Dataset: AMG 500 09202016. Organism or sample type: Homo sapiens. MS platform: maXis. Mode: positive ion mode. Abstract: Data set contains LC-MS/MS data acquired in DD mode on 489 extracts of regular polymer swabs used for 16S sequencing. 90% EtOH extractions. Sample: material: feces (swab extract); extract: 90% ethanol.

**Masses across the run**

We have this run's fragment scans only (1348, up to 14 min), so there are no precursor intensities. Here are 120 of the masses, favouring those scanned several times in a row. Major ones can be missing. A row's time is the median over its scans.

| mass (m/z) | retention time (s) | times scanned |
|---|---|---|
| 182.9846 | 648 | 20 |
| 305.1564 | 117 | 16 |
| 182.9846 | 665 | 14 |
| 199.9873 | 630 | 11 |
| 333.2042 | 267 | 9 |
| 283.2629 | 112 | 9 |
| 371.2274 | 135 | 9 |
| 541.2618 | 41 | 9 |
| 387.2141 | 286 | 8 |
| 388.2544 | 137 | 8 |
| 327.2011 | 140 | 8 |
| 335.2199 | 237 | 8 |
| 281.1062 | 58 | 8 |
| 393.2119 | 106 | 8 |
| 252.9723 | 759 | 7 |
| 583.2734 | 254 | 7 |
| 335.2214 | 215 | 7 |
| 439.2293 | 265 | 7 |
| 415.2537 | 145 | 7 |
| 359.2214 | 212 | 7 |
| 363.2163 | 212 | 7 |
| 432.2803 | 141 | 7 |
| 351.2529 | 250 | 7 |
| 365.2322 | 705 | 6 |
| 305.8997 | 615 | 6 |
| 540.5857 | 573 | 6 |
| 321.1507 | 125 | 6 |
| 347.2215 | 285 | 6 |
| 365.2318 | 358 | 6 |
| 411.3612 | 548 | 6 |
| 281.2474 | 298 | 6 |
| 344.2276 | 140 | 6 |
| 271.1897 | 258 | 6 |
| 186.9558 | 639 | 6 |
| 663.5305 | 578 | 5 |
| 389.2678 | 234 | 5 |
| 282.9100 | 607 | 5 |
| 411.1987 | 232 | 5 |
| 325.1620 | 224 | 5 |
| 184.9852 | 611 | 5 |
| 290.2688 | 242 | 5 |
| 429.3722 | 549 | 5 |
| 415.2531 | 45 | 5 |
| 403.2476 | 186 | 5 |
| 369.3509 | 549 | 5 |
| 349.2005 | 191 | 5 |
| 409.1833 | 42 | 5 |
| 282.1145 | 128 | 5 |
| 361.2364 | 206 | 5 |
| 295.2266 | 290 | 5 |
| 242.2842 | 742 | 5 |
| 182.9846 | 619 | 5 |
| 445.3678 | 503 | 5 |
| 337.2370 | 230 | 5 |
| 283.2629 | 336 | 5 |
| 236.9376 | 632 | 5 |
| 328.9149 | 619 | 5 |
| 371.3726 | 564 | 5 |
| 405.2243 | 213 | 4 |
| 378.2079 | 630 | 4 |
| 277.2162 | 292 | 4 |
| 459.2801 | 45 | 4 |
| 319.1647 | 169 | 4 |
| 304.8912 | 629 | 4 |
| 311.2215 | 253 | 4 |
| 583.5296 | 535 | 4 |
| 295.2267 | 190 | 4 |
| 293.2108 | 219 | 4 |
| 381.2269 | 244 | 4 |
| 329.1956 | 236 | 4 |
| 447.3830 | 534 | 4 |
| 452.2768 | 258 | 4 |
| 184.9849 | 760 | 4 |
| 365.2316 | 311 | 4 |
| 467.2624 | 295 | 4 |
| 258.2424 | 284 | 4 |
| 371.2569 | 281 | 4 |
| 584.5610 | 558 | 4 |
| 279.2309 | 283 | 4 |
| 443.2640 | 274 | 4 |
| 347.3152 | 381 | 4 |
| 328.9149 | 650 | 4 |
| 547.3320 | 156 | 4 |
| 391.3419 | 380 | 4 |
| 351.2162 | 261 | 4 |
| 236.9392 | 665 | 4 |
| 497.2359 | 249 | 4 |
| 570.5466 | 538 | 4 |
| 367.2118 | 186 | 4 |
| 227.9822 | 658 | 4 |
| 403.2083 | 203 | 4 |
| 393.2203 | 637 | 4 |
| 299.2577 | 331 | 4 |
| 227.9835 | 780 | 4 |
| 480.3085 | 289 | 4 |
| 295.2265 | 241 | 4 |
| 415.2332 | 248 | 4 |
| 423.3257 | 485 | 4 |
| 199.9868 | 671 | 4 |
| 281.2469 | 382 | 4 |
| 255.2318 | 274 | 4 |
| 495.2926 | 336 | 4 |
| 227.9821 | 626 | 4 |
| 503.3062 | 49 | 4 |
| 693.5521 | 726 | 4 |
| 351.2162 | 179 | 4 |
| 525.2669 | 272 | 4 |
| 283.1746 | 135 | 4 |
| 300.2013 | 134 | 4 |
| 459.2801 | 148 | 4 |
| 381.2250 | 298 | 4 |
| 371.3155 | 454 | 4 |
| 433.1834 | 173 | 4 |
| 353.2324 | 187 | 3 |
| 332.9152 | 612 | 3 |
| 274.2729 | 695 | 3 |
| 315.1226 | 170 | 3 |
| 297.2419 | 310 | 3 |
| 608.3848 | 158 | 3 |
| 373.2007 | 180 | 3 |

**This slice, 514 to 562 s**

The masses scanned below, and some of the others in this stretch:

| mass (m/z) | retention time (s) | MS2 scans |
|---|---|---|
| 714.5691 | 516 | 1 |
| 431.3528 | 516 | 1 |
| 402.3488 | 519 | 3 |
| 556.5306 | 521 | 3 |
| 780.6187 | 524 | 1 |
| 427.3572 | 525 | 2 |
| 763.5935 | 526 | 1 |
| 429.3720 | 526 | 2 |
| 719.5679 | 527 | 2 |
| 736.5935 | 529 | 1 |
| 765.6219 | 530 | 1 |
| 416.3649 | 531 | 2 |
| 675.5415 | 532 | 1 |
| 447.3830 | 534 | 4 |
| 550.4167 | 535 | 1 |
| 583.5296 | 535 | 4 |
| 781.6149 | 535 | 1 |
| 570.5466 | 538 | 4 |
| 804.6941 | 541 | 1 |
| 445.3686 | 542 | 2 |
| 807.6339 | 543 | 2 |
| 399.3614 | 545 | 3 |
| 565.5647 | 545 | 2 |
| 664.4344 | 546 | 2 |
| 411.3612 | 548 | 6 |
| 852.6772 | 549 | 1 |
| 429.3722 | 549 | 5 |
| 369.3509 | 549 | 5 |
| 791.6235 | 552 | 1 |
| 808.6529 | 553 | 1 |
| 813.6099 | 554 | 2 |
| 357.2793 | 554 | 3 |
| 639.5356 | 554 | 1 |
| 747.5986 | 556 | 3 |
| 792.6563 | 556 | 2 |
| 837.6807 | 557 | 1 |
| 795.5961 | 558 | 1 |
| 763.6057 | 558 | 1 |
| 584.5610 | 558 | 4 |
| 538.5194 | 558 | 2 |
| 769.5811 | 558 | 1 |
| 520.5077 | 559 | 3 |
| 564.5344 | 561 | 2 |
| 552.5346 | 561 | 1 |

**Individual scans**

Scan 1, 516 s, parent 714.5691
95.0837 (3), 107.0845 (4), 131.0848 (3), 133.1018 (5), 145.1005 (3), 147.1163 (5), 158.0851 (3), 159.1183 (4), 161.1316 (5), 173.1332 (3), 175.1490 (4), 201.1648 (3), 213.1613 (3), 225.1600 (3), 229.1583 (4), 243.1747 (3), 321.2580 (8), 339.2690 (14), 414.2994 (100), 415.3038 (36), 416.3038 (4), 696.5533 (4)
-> Assigned product ions: 414.2994 C26H40NO3+, 229.1583 C16H21O+, 161.1316 C12H17+, 147.1163 C11H15+, 107.0845 C8H11+. C44H76NO6+; most likely C44H75NO6 as [M+H]+. No structure assigned. Class: Steroids and steroid derivatives.
Chance of each structure for C44H75NO6 [M+H]+:
CCCCCCCCC=CCCCCCCCC(=O)OC1CCC2(C)C(CCC3C2CC(O)C2(C)C(C(C)CCC(=O)NCC(=O)O)CCC32)C1 (in silico) 0.14
not listed 0.86

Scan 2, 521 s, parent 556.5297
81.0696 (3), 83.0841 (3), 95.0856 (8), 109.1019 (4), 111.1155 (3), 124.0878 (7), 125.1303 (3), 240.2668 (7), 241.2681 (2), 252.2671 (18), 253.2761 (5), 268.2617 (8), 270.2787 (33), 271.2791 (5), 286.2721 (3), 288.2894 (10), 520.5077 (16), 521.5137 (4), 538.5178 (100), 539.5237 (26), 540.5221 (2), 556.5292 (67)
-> C34H70NO4+; most likely C34H69NO4 as [M+H]+. No structure assigned.

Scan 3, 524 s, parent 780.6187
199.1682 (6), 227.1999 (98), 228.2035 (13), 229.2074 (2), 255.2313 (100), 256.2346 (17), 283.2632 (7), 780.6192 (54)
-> C42H86NO11+; most likely C42H82O11 as [M+NH4]+. No structure assigned. Class: Glycerolipids.
Chance of each structure for C42H82O11 [M+NH4]+:
CCCCCCCCCCCCCC(=O)OCCOCCOCCOCCOCCOCCOCCOCCOC(=O)CCCCCCCCCCC (in silico) 0.21
not listed 0.79

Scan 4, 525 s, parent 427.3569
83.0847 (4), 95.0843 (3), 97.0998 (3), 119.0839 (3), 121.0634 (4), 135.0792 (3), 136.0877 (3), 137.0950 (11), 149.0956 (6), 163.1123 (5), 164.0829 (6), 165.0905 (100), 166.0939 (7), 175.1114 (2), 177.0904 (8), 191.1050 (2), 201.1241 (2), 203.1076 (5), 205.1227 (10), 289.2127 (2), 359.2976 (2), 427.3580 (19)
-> Fragments: 165.0905 C10H13O2+, 137.0950 C9H13O+. The ion is C29H47O2+.
Chance of each structure for C29H46O2 [M+H]+:
CC(C)=CCCC(C)=CCCC(C)CCCC1(C)CCc2c(C)c(O)c(C)c(C)c2O1 0.29
not listed 0.71

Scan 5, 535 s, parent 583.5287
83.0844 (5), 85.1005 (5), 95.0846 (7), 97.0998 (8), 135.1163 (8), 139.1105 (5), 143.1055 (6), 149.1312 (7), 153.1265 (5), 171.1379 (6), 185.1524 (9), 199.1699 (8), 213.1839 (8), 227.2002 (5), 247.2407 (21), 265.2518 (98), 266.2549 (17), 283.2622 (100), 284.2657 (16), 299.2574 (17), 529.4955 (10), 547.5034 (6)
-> The ion is C36H71O5+. Class: Fatty Acyls.

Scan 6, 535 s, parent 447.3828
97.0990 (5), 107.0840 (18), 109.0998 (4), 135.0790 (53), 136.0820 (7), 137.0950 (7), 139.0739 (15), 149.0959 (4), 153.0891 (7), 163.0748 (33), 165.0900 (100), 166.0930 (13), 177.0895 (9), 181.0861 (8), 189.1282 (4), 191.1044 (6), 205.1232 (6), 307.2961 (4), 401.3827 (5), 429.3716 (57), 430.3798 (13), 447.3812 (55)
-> The ion is C29H51O3+. Class: Prenol lipids.

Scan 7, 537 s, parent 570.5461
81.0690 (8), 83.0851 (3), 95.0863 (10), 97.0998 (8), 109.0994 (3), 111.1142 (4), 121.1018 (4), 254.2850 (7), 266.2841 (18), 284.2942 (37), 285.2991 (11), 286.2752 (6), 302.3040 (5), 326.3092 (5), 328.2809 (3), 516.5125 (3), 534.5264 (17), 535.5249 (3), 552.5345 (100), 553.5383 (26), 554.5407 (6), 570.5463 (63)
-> Peaks explained: 552.5345 C35H70NO3+, 284.2942 C18H38NO+, 266.2841 C18H36N+. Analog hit: Cer 34:0;O3 | [M+H]+ | delta +14.0157 | +CH2. Formula C35H71NO4, [M+H]+. Probably one more CH2 (methylated form or homolog); the site is not known. The formula is firmer than the structure.

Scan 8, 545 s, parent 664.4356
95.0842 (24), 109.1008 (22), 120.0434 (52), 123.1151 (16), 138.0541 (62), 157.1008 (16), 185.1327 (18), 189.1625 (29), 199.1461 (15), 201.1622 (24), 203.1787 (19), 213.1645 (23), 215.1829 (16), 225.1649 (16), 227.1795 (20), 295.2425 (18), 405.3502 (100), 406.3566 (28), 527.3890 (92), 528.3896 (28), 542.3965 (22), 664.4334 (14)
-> Tentatively Zucchini factor B, CC1(COC(=O)c2ccccc2)CCC2(C)CCC3(C)C4=CCC5C(C)(CCC(OC(=O)c6ccc(N)cc6)C5(C)C)C4=CCC3(C)C2C1 or a related isomer (C44H57NO4, [M+H]+).
Chance of each structure:
Zucchini factor B, CC1(COC(=O)c2ccccc2)CCC2(C)CCC3(C)C4=CCC5C(C)(CCC(OC(=O)c6ccc(N)cc6)C5(C)C)C4=CCC3(C)C2C1 as [M+H]+ 0.41
7-Epizucchini factor A, CC1(COC(=O)c2ccccc2)CCC2(C)CCC3(C)C4=C(CCC3(C)C2C1)C1(C)CCC(OC(=O)c2ccc(N)cc2)C(C)(C)C1CC4O as [M+H-H2O]+ 0.05
not listed 0.54

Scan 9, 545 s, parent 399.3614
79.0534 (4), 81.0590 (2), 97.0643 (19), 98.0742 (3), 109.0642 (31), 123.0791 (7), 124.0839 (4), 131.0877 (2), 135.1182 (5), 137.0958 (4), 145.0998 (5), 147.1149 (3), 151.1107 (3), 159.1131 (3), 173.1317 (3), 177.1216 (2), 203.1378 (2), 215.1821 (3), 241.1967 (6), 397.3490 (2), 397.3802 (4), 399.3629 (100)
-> Fragments with one fitting formula: 173.1317 C13H17+, 145.0998 C11H13+, 137.0958 C9H13O+, 79.0534 C6H7+. Formula candidates: C28H47O+, score 0.71. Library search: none.

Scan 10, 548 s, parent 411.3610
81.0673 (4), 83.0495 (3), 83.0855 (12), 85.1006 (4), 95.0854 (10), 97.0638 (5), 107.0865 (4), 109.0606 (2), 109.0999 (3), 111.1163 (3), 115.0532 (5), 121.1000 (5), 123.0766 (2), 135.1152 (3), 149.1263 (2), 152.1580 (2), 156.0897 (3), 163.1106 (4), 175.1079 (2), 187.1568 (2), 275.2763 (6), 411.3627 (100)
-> Fragments with one fitting formula: 121.1000 C9H13+, 115.0532 C9H7+, 95.0854 C7H11+, 85.1006 C6H13+, 83.0855 C6H11+. No formula scored well. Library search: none.

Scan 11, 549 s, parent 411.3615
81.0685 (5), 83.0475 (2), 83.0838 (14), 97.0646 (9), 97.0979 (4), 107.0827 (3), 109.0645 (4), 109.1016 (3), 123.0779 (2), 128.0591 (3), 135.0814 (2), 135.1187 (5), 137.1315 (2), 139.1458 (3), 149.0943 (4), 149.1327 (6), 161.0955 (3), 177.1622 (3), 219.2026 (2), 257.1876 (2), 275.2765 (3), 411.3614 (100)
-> Tentative composition C29H47O+. A better scan would help confirm this.

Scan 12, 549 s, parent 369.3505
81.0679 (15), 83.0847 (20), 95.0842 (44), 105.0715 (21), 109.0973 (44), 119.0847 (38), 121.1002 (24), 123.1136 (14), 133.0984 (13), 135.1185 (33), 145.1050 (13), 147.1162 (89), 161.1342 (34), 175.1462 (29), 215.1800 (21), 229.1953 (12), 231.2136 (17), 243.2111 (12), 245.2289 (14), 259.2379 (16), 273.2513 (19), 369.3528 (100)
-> Fragments with one fitting formula: 147.1162 C11H15+, 121.1002 C9H13+, 119.0847 C9H11+, 95.0842 C7H11+, 83.0847 C6H11+. No formula scored well. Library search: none.

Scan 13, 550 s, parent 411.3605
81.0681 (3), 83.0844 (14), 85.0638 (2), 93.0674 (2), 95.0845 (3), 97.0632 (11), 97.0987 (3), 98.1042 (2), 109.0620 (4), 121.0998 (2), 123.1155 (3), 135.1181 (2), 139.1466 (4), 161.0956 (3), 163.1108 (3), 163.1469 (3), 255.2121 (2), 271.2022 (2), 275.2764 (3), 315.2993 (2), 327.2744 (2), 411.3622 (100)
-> Peaks explained: 139.1466 C10H19+, 97.0632 C6H9O+, 83.0844 C6H11+. Tentative composition C29H47O+.
Chance of each structure for C29H46O [M+H]+:
Stigmasta-4,22-dien-3-one, CCC(C=CC(C)C1CCC2C3CCC4=CC(=O)CCC4(C)C3CCC12C)C(C)C 0.14
CCC1=CC2=CC(=O)CCC2(C)C2CCC3(C)C(C(C)CCCC(C)C)CCC3C12 0.09
CC=C(CCC(C)C1CCC2C3CCC4=CC(=O)CCC4(C)C3CCC12C)C(C)C 0.05
C=C(CCC(C)C1CCC2C3CCC4=CC(=O)CCC4(C)C3CCC12C)C(C)(C)C 0.04
not listed 0.68

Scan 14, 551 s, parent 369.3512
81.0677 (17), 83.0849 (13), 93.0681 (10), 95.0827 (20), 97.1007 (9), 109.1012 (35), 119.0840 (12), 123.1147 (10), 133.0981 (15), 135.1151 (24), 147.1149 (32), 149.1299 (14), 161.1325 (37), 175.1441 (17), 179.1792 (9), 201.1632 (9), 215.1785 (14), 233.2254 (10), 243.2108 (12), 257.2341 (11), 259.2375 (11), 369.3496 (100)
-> Assigned ions: 161.1325 C12H17+, 109.1012 C8H13+. The ion is C27H45+.

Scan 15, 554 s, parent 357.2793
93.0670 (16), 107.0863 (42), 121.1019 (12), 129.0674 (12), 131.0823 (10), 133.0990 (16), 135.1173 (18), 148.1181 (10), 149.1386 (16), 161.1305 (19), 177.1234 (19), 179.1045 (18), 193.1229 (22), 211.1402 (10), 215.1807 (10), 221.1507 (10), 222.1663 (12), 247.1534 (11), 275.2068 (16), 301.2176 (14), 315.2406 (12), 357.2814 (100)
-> Fragments with one fitting formula: 149.1386 C5H17N4O+. No formula scored well. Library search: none.

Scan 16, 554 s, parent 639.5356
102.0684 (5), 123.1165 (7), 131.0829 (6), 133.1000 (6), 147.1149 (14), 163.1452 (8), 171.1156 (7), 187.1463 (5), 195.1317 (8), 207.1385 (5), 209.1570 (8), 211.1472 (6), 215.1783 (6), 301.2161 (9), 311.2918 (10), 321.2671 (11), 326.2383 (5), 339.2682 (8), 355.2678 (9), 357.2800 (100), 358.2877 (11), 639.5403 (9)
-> The ion is C42H71O4+. A better scan would help confirm this.

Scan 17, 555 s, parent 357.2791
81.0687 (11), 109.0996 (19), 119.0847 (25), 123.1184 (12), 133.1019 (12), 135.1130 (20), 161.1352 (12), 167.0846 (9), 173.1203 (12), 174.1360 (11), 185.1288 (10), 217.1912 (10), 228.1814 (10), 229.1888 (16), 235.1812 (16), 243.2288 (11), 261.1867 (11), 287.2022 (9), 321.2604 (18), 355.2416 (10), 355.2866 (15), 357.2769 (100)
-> Fragment formulas: 119.0847 C9H11+, 109.0996 C8H13+. Tentative composition C24H37O2+.

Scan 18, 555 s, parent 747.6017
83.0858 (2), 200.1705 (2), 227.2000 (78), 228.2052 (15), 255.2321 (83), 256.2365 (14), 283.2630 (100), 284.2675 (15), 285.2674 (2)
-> Fragment formulas: 283.2630 C18H35O2+, 227.2000 C14H27O2+. Likely CCCCCCCCCCCCCCCC(=O)OCCOCCOCCOCCOCCOCCOCCOC(=O)CCCCCCCCCCC or a close isomer (C42H82O10, [M+H]+).

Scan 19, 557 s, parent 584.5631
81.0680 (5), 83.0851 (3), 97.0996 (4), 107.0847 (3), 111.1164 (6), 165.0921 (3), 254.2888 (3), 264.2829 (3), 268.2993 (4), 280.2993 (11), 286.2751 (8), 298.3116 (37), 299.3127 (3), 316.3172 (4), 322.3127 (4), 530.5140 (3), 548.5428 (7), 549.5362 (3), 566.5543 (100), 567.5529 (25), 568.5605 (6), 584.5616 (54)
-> The ion is C36H74NO4+. A better scan would help confirm this.

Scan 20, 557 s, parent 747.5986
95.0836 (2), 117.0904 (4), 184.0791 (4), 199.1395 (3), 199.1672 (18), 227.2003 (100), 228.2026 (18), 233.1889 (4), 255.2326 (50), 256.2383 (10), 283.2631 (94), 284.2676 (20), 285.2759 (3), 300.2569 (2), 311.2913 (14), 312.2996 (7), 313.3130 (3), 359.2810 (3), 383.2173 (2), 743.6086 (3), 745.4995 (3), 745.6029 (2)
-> Tentatively CCCCCCCCCCCCCCCC(=O)OCCOCCOCCOCCOCCOCCOCCOC(=O)CCCCCCCCCCC or a related isomer (C42H82O10, [M+H]+).

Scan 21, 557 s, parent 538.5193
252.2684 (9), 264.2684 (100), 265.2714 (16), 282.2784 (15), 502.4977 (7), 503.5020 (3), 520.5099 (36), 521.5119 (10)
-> Level 3: Cer 18:1;O2/16:0 | C34H67NO3 | [M+H]+.

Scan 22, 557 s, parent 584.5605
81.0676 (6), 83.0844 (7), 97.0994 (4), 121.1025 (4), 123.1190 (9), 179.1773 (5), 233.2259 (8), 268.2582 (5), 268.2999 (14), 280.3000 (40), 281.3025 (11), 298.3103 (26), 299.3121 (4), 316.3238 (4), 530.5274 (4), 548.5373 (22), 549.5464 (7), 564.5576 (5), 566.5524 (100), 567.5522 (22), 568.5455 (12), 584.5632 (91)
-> Mass differences fit 2 H2O to 548.5373. Fragments with one fitting formula: 83.0844 C6H11+. No formula scored well. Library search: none.

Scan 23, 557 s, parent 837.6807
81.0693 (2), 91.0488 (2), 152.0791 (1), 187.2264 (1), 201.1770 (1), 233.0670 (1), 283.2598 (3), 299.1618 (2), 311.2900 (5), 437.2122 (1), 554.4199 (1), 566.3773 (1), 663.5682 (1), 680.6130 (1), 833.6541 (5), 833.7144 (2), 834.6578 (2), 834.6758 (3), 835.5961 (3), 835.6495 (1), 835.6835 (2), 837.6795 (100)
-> Fragments with one fitting formula: 81.0693 C6H9+. No formula scored well. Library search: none.

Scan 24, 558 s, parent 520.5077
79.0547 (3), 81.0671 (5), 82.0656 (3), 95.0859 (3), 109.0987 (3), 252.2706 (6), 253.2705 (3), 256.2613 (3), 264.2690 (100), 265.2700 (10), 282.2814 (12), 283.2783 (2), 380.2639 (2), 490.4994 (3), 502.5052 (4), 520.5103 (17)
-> Elutes with scan 21, and together they fit one molecule, C34H67NO3, as [M+H]+ there and [M+H-H2O]+ here. The ion is then C34H66NO2+.

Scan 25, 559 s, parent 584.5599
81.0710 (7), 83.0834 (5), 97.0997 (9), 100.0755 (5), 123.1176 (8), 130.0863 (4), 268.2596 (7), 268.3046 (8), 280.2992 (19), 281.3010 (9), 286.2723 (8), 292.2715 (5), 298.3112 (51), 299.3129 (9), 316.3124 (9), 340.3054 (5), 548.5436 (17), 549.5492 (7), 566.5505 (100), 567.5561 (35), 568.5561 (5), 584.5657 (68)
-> Fragments with one fitting formula: 100.0755 C5H10NO+, 97.0997 C7H13+. No formula scored well. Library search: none.

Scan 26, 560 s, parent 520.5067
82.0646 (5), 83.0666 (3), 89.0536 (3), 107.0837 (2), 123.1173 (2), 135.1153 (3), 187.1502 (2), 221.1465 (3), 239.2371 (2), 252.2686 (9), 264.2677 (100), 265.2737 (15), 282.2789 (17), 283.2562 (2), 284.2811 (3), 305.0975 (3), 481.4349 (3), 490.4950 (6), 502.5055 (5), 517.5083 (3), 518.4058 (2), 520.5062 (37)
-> Elutes with scan 21, and together they fit one molecule, C34H67NO3, as [M+H]+ there and [M+H-H2O]+ here. So this ion is probably C34H66NO2+.

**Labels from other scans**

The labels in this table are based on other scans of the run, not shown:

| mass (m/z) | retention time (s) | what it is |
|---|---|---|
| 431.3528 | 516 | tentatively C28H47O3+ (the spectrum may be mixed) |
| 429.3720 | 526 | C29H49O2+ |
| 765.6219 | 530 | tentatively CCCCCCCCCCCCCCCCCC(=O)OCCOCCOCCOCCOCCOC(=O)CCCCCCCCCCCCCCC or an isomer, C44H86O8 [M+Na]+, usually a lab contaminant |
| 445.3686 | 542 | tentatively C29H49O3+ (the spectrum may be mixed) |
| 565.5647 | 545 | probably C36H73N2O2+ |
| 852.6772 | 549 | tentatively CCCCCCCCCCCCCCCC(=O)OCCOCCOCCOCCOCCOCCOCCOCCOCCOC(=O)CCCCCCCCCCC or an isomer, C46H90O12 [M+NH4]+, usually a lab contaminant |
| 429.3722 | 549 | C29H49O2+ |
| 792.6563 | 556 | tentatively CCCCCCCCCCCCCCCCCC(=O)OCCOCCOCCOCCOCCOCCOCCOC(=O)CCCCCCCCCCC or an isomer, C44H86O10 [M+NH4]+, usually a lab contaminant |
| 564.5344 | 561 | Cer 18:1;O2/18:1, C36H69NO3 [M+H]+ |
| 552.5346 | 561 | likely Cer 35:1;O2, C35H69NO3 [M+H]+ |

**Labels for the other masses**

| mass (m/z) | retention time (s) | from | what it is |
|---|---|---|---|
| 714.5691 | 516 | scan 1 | probably C44H75NO6 [M+H]+ |
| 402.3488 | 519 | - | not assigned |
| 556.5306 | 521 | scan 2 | probably C34H69NO4 [M+H]+ |
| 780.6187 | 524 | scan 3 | probably C42H82O11 [M+NH4]+ |
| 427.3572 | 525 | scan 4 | C29H47O2+ |
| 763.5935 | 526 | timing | probably [M+H]+ of the molecule that gives 780.6187 (C42H82O11) |
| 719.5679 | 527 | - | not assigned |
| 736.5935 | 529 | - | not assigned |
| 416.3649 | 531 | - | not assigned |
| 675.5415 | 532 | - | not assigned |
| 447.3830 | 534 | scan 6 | C29H51O3+ |
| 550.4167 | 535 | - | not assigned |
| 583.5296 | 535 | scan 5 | C36H71O5+ |
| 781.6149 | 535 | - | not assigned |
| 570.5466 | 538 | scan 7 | probably C35H71NO4 [M+H]+ |
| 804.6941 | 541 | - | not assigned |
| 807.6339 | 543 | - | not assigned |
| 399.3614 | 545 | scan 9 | not assigned |
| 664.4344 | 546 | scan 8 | tentatively Zucchini factor B or an isomer, C44H57NO4 [M+H]+ |
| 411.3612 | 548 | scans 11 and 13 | tentatively C29H47O+ |
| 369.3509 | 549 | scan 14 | probably C27H45+ |
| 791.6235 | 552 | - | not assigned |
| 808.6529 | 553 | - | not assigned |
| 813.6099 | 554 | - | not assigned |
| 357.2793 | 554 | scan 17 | tentatively C24H37O2+ |
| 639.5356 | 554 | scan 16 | probably C42H71O4+ |
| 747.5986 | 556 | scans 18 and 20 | likely CCCCCCCCCCCCCCCC(=O)OCCOCCOCCOCCOCCOCCOCCOC(=O)CCCCCCCCCCC or an isomer, C42H82O10 [M+H]+, usually a lab contaminant |
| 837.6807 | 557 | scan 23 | not assigned |
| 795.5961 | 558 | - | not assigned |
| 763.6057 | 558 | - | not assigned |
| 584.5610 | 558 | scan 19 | probably C36H74NO4+ |
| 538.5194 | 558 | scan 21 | Cer 18:1;O2/16:0, C34H67NO3 [M+H]+ |
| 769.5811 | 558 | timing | probably [M+Na]+ of the molecule that gives 747.5986 (C42H82O10), usually a lab contaminant |
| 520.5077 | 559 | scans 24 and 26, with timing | probably [M+H-H2O]+ of the molecule that gives 538.5194 (Cer 18:1;O2/16:0) |

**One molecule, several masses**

- At 524 s, 2 masses probably come from one molecule, C42H82O11: 780.6187 [M+NH4]+ and 763.5935 [M+H]+.
- At 556 s, 2 masses probably come from one molecule, likely CCCCCCCCCCCCCCCC(=O)OCCOCCOCCOCCOCCOCCOCCOC(=O)CCCCCCCCCCC or an isomer (C42H82O10), usually a lab contaminant: 747.5986 [M+H]+ and 769.5811 [M+Na]+.
- At 558 s, 2 masses probably come from one molecule, Cer 18:1;O2/16:0 (C34H67NO3): 538.5194 [M+H]+ and 520.5077 [M+H-H2O]+.